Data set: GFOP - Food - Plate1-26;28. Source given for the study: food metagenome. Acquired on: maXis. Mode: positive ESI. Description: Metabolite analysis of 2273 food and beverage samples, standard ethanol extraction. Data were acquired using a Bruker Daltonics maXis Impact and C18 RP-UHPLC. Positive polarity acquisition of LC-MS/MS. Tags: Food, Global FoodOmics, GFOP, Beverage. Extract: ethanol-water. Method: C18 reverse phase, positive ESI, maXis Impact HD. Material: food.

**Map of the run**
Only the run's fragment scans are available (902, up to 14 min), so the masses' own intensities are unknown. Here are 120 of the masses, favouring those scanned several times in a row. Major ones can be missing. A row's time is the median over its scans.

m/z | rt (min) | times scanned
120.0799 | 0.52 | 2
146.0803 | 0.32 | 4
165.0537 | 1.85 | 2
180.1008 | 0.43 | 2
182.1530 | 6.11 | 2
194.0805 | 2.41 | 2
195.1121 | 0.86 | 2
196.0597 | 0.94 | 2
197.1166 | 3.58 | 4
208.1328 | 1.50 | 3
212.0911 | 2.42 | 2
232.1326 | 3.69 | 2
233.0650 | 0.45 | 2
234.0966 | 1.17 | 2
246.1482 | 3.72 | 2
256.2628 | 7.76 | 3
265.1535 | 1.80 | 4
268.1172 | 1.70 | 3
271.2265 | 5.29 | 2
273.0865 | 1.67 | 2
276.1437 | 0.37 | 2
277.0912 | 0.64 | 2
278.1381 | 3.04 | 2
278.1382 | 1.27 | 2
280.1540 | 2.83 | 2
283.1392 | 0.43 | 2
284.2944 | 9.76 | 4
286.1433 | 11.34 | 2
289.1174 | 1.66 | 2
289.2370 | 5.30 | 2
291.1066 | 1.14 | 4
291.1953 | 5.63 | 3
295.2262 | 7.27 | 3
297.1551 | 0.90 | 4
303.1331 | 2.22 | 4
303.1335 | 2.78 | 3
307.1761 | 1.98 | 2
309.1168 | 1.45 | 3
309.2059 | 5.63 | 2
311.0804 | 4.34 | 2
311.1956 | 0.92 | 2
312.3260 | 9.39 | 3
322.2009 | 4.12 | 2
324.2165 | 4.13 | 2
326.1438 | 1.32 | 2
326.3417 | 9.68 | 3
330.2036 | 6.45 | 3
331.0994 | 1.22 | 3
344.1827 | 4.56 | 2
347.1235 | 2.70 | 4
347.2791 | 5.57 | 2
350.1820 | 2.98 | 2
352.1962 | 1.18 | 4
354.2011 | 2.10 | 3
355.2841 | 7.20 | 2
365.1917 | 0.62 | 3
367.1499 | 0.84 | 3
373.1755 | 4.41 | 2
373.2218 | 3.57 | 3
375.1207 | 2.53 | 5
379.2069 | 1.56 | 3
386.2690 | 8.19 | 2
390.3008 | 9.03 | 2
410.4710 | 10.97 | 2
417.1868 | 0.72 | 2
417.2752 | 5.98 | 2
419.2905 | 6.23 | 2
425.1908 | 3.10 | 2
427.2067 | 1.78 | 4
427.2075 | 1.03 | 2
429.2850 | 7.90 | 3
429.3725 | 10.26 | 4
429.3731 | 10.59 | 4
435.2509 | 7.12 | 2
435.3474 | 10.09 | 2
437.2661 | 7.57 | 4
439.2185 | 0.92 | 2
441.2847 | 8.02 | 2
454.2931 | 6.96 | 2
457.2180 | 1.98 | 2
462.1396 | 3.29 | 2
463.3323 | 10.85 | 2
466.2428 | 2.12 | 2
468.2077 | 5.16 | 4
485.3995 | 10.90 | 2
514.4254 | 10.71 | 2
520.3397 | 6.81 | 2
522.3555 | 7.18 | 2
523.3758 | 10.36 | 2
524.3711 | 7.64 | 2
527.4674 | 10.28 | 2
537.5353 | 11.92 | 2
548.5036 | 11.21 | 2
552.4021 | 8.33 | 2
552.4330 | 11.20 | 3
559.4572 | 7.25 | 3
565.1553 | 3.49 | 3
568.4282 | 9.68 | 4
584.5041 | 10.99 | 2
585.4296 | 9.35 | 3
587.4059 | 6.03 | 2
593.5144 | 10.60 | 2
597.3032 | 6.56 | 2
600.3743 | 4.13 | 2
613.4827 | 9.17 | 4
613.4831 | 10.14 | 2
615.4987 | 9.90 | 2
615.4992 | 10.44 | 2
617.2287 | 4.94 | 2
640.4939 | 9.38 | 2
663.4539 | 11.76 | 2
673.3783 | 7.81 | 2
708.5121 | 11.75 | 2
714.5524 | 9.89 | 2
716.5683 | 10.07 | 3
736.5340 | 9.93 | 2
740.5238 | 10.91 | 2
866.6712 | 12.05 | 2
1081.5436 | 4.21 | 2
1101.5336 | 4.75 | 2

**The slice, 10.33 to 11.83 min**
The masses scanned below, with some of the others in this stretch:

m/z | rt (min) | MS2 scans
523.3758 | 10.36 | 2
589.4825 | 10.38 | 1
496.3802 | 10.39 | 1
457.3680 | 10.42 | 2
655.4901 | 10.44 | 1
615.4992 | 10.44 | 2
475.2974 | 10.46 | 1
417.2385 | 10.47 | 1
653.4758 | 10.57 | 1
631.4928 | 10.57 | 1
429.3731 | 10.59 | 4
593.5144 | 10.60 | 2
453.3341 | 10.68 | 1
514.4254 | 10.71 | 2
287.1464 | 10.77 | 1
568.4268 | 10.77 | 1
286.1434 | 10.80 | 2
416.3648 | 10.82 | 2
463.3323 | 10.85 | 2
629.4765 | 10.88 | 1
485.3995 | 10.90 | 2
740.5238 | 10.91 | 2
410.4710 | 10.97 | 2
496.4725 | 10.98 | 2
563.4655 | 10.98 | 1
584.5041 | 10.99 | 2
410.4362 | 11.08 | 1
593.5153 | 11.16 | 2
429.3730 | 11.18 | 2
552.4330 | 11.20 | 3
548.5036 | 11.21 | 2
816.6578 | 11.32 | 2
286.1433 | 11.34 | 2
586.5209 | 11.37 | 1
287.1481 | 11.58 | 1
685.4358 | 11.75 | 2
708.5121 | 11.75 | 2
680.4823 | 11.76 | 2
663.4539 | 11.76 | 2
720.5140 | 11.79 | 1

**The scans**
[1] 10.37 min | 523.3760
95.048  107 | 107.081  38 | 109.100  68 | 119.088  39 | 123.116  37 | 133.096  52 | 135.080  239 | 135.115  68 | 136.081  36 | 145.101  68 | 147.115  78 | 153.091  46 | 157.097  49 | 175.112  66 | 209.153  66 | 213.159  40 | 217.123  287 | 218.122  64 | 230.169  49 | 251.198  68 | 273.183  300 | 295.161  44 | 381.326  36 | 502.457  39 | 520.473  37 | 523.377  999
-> Small ions: 157.097 C7H13N2O2+, 145.101 C11H13+, 135.080 C9H11O+, 133.096 C5H13N2O2+, 123.116 C9H15+, 109.100 C8H13+, 107.081 C3H11N2O2+.

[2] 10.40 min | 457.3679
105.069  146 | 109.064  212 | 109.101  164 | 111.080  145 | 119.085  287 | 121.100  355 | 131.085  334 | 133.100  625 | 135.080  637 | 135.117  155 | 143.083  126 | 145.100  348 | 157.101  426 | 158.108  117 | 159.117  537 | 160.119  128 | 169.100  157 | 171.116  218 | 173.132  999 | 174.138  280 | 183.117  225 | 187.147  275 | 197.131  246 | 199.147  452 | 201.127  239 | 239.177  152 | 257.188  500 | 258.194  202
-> Composition C30H49O3+; not identified further. Estimated probability 1.00.
Annotated peaks:
  257.188: C18H25O+
  201.127: C14H17O+
  199.147: C15H19+
  197.131: C15H17+
  187.147: C14H19+
  183.117: C14H15+
  173.132: C13H17+
  171.116: C13H15+
  169.100: C13H13+
  159.117: C12H15+
  158.108: C12H14+•
  157.101: C12H13+
  145.100: C11H13+
  135.080: C9H11O+
  133.100: C10H13+
  131.085: C10H11+
  121.100: C9H13+
  119.085: C9H11+
  111.080: C7H11O+
  109.101: C8H13+
  109.064: C7H9O+
  105.069: C8H9+

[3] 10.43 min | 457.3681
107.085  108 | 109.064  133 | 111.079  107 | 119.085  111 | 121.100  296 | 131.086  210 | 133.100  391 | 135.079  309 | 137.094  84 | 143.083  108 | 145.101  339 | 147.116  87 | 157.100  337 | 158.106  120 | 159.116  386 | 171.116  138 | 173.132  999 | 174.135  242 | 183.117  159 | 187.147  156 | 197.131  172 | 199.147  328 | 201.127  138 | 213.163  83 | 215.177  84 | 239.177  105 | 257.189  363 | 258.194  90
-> Composition C30H49O3+; not identified further. Estimated probability 1.00.
Annotated peaks:
  257.189: C18H25O+
  213.163: C16H21+
  201.127: C14H17O+
  199.147: C15H19+
  197.131: C15H17+
  187.147: C14H19+
  173.132: C13H17+
  171.116: C13H15+
  159.116: C12H15+
  157.100: C12H13+
  147.116: C11H15+
  145.101: C11H13+
  135.079: C9H11O+
  133.100: C10H13+
  121.100: C9H13+
  119.085: C9H11+
  109.064: C7H9O+
  107.085: C8H11+

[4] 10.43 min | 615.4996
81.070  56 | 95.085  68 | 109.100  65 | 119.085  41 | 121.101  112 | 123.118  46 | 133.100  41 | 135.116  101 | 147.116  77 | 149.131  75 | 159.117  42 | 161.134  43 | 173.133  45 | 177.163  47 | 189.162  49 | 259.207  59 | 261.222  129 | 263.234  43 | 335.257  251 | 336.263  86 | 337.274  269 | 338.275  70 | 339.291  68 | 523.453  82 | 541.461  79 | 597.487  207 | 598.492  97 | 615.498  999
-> Composition C39H67O5+; not identified further. Estimated probability 1.00.
Annotated peaks:
  615.498: precursor
  597.487: C39H65O4+ (loss of H2O)
  335.257: C21H35O3+
  189.162: C14H21+
  177.163: C13H21+
  159.117: C12H15+
  149.131: C11H17+
  147.116: C11H15+
  135.116: C10H15+
  133.100: C10H13+
  121.101: C9H13+
  119.085: C9H11+
  109.100: C8H13+
  95.085: C7H11+
  81.070: C6H9+

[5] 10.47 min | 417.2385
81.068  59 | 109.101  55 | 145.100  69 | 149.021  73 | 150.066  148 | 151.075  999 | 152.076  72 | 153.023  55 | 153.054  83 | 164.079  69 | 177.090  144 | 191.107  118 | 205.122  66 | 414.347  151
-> Small ions: 153.054 C8H9O3+, 145.100 C11H13+, 109.101 C8H13+.

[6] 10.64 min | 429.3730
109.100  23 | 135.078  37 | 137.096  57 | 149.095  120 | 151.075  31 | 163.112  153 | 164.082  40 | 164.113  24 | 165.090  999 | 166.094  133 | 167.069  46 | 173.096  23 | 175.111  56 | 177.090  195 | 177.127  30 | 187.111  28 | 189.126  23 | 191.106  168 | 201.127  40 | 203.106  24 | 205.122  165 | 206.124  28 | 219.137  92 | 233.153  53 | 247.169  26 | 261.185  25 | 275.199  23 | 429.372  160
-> Composition C29H49O2+; not identified further. Estimated probability 0.96.
Annotated peaks:
  429.372: precursor
  233.153: C15H21O2+
  219.137: C14H19O2+
  205.122: C13H17O2+
  201.127: C14H17O+
  191.106: C12H15O2+
  177.090: C11H13O2+
  175.111: C12H15O+
  165.090: C10H13O2+
  163.112: C11H15O+
  149.095: C10H13O+
  137.096: C9H13O+

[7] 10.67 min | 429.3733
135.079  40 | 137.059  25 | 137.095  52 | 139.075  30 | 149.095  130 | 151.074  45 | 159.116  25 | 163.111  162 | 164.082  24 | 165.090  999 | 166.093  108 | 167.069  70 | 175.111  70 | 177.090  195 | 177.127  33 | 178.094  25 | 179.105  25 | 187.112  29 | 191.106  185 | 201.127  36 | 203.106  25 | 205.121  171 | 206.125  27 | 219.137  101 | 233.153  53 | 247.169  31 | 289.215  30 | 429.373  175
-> Composition C29H49O2+; not identified further. Estimated probability 0.99.
Structure candidates, most likely first:
  Cc1c(C)c2c(c(C)c1O)C=CC(C)(CCCC(C)CCCC(C)CCCC(C)C)O2 as [M+H]+ (0.12)
  Tocopherylquinone, CC1=C(C)C(=O)C(CCC(C)(O)CCCC(C)CCCC(C)CCCC(C)C)=C(C)C1=O as [M+H-H2O]+ (0.09)
  Cc1c(C)c2c(c(C)c1O)CCC(C)(CCCC(C)CCCC(C)CCCC(C)(C)O)O2 as [M+H-H2O]+ (0.04)
  13-hydroxy-alpha-tocopherol, Cc1c(C)c2c(c(C)c1O)CCC(C)(CCCC(C)CCCC(C)CCCC(C)CO)O2 as [M+H-H2O]+ (0.03)
  other (0.72)
Annotated peaks:
  429.373: precursor
  233.153: C15H21O2+
  219.137: C14H19O2+
  205.121: C13H17O2+
  191.106: C12H15O2+
  177.090: C11H13O2+
  175.111: C12H15O+
  165.090: C10H13O2+
  163.111: C11H15O+
  151.074: C9H11O2+
  149.095: C10H13O+
  137.095: C9H13O+
  135.079: C9H11O+

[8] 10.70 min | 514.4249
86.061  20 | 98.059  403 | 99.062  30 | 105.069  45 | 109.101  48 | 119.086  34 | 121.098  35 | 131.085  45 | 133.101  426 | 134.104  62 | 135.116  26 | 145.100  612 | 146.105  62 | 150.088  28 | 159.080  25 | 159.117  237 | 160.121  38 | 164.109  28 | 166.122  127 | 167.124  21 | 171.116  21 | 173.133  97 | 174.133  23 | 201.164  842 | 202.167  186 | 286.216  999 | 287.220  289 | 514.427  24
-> Composition C33H56NO3+; not identified further. Estimated probability 0.91.
Annotated peaks:
  514.427: precursor
  286.216: C19H28NO+
  201.164: C15H21+
  166.122: C10H16NO+
  159.117: C12H15+
  145.100: C11H13+
  133.101: C10H13+
  131.085: C10H11+
  109.101: C8H13+
  105.069: C8H9+
  98.059: C5H8NO+

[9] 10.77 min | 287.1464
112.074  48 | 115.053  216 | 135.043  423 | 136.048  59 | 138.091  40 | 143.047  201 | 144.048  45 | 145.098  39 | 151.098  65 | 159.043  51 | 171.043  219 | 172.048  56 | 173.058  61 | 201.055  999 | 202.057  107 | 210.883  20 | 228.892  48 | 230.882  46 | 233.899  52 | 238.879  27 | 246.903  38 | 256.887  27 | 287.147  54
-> Best ion formula, uncertain: C17H20NO3+. What was isolated is the M+1 isotope of that ion.

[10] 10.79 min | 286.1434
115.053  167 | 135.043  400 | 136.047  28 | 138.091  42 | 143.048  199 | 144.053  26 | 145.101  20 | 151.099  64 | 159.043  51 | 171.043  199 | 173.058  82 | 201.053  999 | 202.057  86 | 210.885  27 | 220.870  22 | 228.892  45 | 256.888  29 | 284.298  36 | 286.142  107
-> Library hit: Piperine; C17H19NO3; [M+H]+; O=C(C=CC=Cc1ccc2c(c1)OCO2)N1CCCCC1.
Annotated peaks:
  286.142: precursor
  201.053: C12H9O3+ (*C(=O)C=CC=Cc1ccc2c(c1)OCO2)
  173.058: C11H9O2+ (*C=CC=Cc1ccc2c(c1)OCO2)
  171.043: C11H7O2+
  159.043: C10H7O2+
  143.048: C10H7O+
  135.043: C8H7O2+
  115.053: C9H7+

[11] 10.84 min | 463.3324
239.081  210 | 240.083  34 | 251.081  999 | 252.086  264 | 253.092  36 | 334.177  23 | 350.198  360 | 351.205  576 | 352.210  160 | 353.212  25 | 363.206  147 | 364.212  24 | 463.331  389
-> Tentatively 1,4-bis(octylamino)anthracene-9,10-dione, CCCCCCCCNc1ccc(NCCCCCCCC)c2c1C(=O)c1ccccc1C2=O or a related isomer (C30H42N2O2, [M+H]+). Estimated probability 0.52.
Structure candidates for C30H42N2O2 [M+H]+, most likely first:
  1,4-bis(octylamino)anthracene-9,10-dione, CCCCCCCCNc1ccc(NCCCCCCCC)c2c1C(=O)c1ccccc1C2=O (0.26)
  1,4-bis(2-ethylhexylamino)anthracene-9,10-dione, CCCCC(CC)CNc1ccc(NCC(CC)CCCC)c2c1C(=O)c1ccccc1C2=O (0.26)
  other (0.48)
Annotated peaks:
  463.331: precursor
  363.206: C23H27N2O2+
  351.205: C22H27N2O2+
  350.198: C22H26N2O2+•
  251.081: C15H11N2O2+
  239.081: C14H11N2O2+

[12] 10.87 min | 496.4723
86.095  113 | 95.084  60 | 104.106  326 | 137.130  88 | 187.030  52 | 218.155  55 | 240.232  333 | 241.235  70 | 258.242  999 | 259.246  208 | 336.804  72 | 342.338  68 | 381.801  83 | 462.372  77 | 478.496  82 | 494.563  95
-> Composition C31H62NO3+; not identified further. Estimated probability 0.95.
Annotated peaks:
  258.242: C15H32NO2+
  104.106: C5H14NO+
  95.084: C7H11+

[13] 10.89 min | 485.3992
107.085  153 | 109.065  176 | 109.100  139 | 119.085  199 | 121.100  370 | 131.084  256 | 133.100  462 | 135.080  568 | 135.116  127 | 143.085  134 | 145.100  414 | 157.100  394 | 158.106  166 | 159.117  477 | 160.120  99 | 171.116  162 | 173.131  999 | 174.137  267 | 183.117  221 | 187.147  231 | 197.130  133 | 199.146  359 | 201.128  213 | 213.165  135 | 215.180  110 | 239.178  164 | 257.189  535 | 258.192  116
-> Composition C32H53O3+; not identified further. Estimated probability 0.99.
Annotated peaks:
  257.189: C18H25O+
  239.178: C18H23+
  199.146: C15H19+
  187.147: C14H19+
  183.117: C14H15+
  173.131: C13H17+
  171.116: C13H15+
  159.117: C12H15+
  157.100: C12H13+
  145.100: C11H13+
  143.085: C11H11+
  135.116: C10H15+
  135.080: C9H11O+
  133.100: C10H13+
  131.084: C10H11+
  121.100: C9H13+
  119.085: C9H11+
  109.065: C7H9O+
  107.085: C8H11+

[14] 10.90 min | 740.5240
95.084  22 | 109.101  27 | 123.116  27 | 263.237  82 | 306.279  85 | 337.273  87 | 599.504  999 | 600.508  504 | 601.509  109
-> Fragments are those of a phosphatidylethanolamine. Mass fits PE 36:4, C41H74NO8P, as [M+H]+.
Annotated peaks:
  600.508: C35H71NO4P+
  337.273: C21H37O3+
  263.237: C18H31O+

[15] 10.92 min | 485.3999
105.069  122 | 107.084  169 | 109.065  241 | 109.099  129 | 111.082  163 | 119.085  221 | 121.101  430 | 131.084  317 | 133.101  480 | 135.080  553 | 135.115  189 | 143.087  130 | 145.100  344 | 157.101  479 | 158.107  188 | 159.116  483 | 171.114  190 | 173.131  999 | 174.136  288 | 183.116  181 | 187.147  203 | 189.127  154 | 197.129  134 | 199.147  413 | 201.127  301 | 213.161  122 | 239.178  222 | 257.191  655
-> Composition C32H53O3+; not identified further. Estimated probability 0.99.
Annotated peaks:
  239.178: C18H23+
  201.127: C14H17O+
  199.147: C15H19+
  189.127: C13H17O+
  187.147: C14H19+
  183.116: C14H15+
  173.131: C13H17+
  159.116: C12H15+
  157.101: C12H13+
  145.100: C11H13+
  135.080: C9H11O+
  133.101: C10H13+
  131.084: C10H11+
  121.101: C9H13+
  119.085: C9H11+
  109.065: C7H9O+
  107.084: C8H11+
  105.069: C8H9+

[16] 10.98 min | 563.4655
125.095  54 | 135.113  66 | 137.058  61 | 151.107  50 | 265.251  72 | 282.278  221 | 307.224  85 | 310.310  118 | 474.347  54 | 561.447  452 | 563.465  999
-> Small ions: 151.107 C5H15N2O3+, 125.095 C8H13O+.

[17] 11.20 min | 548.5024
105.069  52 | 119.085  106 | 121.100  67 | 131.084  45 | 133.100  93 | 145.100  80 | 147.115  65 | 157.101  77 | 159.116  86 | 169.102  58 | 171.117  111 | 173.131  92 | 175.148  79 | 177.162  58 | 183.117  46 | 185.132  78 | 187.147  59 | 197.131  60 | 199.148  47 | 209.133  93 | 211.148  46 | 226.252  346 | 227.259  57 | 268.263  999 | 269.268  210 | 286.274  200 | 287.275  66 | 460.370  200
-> Small ions: 173.131 C13H17+, 171.117 C13H15+, 159.116 C12H15+, 145.100 C11H13+, 133.100 C10H13+, 121.100 C9H13+, 119.085 C9H11+, 105.069 C8H9+.

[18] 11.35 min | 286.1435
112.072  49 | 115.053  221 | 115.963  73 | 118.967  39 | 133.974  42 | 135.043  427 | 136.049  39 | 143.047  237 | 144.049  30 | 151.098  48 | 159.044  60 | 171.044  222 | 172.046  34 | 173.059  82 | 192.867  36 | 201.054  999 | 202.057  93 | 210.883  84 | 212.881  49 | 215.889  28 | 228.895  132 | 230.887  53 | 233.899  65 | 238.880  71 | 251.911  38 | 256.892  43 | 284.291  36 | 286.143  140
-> Composition C17H20NO3+; not identified further. Estimated probability 1.00.
Annotated peaks:
  286.143: precursor
  201.054: C12H9O3+ (loss of C5H11N)
  173.059: C11H9O2+
  171.044: C11H7O2+
  159.044: C10H7O2+
  135.043: C8H7O2+
  115.053: C9H7+

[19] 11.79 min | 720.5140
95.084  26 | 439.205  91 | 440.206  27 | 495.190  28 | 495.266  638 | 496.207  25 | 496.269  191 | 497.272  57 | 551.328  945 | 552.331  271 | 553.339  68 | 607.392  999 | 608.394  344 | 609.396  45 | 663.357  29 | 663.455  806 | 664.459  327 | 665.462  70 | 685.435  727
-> Tentative formulas, best first: C36H76NNaO9P+ 0.34.

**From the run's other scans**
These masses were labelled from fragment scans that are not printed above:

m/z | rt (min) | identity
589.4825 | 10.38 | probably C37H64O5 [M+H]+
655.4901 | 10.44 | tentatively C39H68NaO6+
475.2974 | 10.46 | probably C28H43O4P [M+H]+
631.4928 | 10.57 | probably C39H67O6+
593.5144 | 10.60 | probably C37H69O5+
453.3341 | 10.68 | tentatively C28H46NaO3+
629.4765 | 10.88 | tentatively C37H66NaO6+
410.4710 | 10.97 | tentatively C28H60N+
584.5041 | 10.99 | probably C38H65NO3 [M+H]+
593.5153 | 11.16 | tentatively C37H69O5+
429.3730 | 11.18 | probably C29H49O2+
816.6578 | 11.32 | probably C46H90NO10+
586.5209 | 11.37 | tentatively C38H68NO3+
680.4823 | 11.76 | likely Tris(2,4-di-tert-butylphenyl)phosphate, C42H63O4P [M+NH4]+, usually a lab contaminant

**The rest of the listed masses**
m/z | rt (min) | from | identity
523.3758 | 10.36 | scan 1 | no label
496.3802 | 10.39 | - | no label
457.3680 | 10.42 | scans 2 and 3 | C30H49O3+
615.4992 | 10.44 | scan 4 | C39H67O5+
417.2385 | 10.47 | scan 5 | no label
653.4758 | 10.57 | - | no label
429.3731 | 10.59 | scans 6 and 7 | C29H49O2+
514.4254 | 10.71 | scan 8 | C33H56NO3+
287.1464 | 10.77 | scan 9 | perhaps an isotope peak of C17H20NO3+
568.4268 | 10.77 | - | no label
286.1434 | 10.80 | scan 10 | putatively Piperine, C17H19NO3 [M+H]+
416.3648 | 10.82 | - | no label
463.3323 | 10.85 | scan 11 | tentatively 1,4-bis(octylamino)anthracene-9,10-dione or an isomer, C30H42N2O2 [M+H]+, usually a lab contaminant
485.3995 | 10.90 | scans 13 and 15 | C32H53O3+
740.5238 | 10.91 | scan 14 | PE 36:4, C41H74NO8P [M+H]+
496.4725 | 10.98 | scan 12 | C31H62NO3+
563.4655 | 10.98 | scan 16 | no label
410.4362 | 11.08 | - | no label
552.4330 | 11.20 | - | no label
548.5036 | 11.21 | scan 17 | no label
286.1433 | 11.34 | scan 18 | C17H20NO3+
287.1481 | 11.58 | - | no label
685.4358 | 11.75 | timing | probably [M+Na]+ of the molecule that gives 680.4823 (likely Tris(2,4-di-tert-butylphenyl)phosphate), usually a lab contaminant
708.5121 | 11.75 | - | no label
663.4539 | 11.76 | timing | probably [M+H]+ of the molecule that gives 680.4823 (likely Tris(2,4-di-tert-butylphenyl)phosphate), usually a lab contaminant
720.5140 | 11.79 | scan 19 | no label

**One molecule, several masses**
- At 11.76 min, 3 masses probably come from one molecule, likely Tris(2,4-di-tert-butylphenyl)phosphate (C42H63O4P), usually a lab contaminant: 680.4823 [M+NH4]+, 663.4539 [M+H]+ and 685.4358 [M+Na]+.